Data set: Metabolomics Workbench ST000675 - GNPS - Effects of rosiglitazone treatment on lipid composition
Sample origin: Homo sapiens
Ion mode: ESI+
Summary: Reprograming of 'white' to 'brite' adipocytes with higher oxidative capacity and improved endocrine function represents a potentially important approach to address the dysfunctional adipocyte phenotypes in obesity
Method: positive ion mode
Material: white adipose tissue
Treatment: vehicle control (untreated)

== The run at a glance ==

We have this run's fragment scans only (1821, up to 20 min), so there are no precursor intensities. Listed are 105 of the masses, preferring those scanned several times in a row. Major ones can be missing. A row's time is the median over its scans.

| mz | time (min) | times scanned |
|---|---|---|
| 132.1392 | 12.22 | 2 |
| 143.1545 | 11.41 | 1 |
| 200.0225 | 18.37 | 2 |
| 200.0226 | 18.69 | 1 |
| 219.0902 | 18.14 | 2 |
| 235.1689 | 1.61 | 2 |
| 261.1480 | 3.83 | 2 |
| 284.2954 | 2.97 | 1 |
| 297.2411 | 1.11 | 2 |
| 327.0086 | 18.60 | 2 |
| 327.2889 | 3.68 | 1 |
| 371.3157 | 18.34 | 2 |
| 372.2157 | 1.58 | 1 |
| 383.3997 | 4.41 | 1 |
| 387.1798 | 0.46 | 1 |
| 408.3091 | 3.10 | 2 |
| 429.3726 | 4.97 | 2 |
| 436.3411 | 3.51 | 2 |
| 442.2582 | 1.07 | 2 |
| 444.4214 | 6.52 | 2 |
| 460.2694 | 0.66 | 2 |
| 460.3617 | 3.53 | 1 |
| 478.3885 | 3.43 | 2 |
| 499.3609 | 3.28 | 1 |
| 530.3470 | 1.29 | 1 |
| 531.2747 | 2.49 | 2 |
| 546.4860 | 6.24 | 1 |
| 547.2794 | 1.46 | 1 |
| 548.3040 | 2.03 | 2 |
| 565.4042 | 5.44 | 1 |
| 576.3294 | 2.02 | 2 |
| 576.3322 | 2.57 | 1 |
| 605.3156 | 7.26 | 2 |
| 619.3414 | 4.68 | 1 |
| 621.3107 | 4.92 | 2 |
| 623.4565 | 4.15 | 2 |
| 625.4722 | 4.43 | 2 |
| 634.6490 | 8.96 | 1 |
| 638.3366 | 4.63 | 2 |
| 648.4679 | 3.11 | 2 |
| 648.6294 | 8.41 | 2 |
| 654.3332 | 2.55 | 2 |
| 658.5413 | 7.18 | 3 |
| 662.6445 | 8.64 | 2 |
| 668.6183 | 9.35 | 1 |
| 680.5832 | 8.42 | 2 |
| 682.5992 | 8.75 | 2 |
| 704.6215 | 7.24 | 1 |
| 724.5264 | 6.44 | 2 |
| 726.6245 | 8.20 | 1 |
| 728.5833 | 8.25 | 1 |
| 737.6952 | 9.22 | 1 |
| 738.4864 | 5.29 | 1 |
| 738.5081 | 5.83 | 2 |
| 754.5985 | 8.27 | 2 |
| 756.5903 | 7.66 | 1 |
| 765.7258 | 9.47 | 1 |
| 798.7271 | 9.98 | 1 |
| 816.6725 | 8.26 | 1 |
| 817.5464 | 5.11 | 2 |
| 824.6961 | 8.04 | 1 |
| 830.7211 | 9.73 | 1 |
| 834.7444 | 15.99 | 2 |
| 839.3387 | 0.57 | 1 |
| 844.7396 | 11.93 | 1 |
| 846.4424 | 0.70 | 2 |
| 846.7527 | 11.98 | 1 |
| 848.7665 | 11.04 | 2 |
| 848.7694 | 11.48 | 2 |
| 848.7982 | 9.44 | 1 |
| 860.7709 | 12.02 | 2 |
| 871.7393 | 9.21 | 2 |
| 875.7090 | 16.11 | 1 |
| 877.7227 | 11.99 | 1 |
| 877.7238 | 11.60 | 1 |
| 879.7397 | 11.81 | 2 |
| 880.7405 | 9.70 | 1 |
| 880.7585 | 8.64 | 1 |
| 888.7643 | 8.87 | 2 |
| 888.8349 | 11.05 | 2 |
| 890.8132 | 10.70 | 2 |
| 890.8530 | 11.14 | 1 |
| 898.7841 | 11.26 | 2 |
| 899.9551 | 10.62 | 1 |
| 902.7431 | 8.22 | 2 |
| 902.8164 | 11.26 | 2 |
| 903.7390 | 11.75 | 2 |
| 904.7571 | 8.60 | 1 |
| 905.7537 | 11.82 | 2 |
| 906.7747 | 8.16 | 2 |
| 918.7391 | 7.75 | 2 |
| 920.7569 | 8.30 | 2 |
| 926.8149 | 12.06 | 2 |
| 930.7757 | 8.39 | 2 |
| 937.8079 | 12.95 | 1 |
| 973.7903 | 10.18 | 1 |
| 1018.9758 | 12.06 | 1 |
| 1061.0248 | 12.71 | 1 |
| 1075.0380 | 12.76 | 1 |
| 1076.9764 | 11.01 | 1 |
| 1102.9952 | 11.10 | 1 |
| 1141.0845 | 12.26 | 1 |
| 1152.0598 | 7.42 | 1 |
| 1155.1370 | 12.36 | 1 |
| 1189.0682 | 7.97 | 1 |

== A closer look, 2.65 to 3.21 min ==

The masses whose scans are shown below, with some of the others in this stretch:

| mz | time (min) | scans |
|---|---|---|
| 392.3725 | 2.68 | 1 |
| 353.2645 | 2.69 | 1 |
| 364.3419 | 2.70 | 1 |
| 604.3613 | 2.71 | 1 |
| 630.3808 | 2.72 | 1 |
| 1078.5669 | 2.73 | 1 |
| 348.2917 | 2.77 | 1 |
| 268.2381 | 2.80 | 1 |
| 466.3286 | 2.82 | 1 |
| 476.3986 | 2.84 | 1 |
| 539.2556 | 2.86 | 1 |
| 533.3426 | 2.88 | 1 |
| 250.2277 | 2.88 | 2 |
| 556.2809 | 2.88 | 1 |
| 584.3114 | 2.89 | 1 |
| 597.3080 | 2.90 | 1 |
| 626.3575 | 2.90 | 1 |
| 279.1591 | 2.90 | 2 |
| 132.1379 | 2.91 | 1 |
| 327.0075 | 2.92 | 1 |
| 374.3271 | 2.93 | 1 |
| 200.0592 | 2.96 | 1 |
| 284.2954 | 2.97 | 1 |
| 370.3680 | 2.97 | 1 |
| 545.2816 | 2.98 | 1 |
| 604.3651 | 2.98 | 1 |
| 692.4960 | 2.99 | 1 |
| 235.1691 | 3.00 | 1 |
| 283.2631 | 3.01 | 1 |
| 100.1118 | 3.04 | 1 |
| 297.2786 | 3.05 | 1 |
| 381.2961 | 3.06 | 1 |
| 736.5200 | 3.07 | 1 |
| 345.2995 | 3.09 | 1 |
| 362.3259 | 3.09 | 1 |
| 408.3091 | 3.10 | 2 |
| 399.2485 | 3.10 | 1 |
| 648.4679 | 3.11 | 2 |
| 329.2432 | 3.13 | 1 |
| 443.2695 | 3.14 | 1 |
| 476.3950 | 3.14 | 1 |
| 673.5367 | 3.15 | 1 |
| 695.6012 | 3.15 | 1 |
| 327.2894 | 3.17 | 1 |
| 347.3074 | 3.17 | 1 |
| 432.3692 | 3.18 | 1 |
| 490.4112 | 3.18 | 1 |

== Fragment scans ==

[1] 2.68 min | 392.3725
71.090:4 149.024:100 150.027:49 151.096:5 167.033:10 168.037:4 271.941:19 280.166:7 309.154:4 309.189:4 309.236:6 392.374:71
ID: Best ion formula, uncertain: C22H50NO4+. The call may need more than this one scan.

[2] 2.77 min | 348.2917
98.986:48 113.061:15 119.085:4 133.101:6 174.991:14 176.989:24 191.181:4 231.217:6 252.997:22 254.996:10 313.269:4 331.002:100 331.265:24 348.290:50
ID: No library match. No formula scored well. Mass differences fit NH3 to 331.265. Fragments with one fitting formula: 113.061 C6H9O2+.

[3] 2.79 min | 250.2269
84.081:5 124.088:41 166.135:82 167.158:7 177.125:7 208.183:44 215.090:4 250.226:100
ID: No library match. Formula candidates: C15H28N3+ 0.72. Top candidate: [M+H]+ of C15H27N3. Under C15H28N3+: assigned product ions: 208.183 C12H22N3+, 166.135 C9H16N3+, 124.088 C6H10N3+, 84.081 C5H10N+.

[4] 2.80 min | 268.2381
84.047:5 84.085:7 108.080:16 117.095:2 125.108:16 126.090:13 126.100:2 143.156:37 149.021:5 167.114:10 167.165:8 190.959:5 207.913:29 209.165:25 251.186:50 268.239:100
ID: Best ion formula, uncertain: C15H30N3O+. This ion alone may not settle the call.

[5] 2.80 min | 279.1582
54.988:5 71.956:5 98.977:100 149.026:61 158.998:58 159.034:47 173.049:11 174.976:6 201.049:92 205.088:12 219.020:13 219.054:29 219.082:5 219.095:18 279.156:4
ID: Likely calcium adduct ion: CaC10H27N2O4+.

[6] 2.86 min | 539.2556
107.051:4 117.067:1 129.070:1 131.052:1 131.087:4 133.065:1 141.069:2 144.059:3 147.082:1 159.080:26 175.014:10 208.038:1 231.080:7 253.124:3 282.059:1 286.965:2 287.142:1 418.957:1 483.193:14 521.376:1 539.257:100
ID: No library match. No formula scored well. Mass differences fit C4H8 to 483.193. Fragments with one fitting formula: 131.087 C10H11+.

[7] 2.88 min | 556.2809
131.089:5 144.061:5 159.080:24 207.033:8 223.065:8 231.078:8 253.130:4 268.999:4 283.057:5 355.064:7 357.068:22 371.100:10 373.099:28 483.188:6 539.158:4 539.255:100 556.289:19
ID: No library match. No formula scored well. Mass differences fit NH3 to 539.255.

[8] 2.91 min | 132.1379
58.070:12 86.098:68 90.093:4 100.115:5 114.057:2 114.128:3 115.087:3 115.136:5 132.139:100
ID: Best ion formula, uncertain: C7H18NO+. A better scan would help confirm this.

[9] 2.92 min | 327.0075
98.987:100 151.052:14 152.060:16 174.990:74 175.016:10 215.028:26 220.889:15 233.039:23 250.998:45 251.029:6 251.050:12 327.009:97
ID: Best ion formula, uncertain: C9H19Cl3O4P+. The call may need more than this one scan.

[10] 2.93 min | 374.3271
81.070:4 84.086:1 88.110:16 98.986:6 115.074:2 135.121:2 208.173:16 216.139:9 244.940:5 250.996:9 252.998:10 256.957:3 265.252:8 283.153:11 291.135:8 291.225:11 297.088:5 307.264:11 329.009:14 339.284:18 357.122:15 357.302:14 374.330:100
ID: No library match. No formula scored well. Mass differences fit NH3 to 357.302. Fragments with one fitting formula: 81.070 C6H9+.

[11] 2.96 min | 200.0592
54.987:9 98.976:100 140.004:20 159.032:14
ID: Likely calcium adduct ion: CaC7H14NO3+.

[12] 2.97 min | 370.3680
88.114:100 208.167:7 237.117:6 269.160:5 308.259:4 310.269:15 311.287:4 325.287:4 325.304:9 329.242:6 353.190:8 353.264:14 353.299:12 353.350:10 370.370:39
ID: Best ion formula, uncertain: C23H48NO2+. Much of the strong signal is not assigned to this ion.

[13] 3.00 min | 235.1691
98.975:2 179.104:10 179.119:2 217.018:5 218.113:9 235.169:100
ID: The ion is C15H23O2+. A better scan would help confirm this.

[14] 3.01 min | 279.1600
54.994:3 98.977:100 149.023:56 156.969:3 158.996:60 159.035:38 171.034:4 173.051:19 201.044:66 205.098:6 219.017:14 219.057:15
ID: Likely calcium adduct ion: CaC10H27N2O4+.

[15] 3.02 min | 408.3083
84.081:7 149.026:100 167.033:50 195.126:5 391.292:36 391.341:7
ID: Likely formula C24H38O4 ([M+NH4]+, ion C24H42NO4+).

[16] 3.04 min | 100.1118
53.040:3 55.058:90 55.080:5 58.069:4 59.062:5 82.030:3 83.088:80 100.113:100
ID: The ion is C6H14N+. A better scan would help confirm this.

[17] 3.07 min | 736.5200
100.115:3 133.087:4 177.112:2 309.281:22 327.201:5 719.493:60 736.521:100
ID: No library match. Formula candidates: C38H74NO12+ 0.69. Under C38H74NO12+: assigned ions: 719.493 C38H71O12+, 327.201 C14H31O8+, 309.281 C20H37O2+, 133.087 C6H13O3+. Mass differences fit NH3 to 719.493.

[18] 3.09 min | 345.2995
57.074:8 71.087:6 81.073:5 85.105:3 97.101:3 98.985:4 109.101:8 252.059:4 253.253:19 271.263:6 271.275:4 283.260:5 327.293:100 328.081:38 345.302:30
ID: The ion is C20H41O4+. A better scan would help confirm this.

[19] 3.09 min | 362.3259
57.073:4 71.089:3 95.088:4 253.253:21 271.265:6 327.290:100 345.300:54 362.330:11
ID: Likely the lipid MG 17:0 (C20H40O4, [M+NH4]+).
Annotated peaks: 253.253 C17H33O+; 271.265 C17H35O2+ (loss of C3H9NO2); 327.290 C20H39O3+ (loss of H2O + NH3); 345.300 C20H41O4+ (loss of NH3); 362.330 C20H44NO4+ precursor

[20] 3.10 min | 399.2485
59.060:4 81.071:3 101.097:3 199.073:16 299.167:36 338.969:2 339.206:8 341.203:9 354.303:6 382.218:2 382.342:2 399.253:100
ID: Best ion formula, uncertain: C18H40O7P+.

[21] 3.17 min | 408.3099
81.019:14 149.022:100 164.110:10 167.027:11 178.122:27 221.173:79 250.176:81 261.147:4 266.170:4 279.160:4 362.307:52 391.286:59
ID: The ion is C24H42NO4+.

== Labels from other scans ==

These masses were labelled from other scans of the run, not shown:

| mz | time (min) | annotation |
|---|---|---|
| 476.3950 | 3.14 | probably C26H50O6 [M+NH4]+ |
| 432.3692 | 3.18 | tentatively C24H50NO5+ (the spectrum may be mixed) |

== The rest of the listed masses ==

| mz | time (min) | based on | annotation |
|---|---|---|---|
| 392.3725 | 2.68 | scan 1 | tentatively C22H50NO4+ |
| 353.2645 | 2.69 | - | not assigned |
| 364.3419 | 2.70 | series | likely an ethoxylated polymer, one of a series with steps of C2H4O |
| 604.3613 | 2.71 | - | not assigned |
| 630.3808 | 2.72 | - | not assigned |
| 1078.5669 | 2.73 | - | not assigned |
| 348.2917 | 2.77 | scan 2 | not assigned |
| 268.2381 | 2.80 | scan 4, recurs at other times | tentatively C15H30N3O+ (perhaps background, or a peak's tail) |
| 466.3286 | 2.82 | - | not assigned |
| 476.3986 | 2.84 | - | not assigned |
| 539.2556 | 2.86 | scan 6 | not assigned |
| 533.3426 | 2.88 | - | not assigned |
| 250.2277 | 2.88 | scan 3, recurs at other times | not assigned (perhaps background, or a peak's tail) |
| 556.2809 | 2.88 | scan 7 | not assigned |
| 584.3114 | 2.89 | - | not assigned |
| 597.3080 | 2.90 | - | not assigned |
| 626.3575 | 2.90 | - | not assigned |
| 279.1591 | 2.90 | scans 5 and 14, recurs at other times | probably a calcium adduct ion (perhaps background, or a peak's tail) |
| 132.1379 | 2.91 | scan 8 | tentatively C7H18NO+ |
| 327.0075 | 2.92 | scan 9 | tentatively C9H19Cl3O4P+ |
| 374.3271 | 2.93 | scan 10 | not assigned |
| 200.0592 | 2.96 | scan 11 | probably a calcium adduct ion |
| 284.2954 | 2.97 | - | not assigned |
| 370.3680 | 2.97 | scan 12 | tentatively C23H48NO2+ (the spectrum may be mixed) |
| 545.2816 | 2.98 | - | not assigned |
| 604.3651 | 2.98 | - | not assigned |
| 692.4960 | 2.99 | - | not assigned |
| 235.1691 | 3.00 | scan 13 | probably C15H23O2+ |
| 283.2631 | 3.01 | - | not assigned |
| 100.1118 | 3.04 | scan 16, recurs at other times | probably C6H14N+ (perhaps background, or a peak's tail) |
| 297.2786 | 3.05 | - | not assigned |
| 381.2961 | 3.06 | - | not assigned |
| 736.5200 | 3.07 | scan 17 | not assigned |
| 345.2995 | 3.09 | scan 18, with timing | probably [M+H]+ of the molecule that gives 362.3259 (likely MG 17:0) |
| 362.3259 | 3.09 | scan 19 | likely MG 17:0, C20H40O4 [M+NH4]+ |
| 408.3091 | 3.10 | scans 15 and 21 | probably C24H38O4 [M+NH4]+ |
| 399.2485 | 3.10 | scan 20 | tentatively C18H40O7P+ |
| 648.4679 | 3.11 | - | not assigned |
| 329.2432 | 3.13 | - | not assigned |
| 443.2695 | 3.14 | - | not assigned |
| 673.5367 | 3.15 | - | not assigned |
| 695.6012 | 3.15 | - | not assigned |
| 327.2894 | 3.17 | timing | probably [M+H-H2O]+ of the molecule that gives 362.3259 (likely MG 17:0) |
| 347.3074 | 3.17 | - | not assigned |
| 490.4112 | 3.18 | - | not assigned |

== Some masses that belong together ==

- At 3.09 min, 3 masses probably come from one molecule, likely MG 17:0 (C20H40O4): 362.3259 [M+NH4]+, 345.2995 [M+H]+ and 327.2894 [M+H-H2O]+.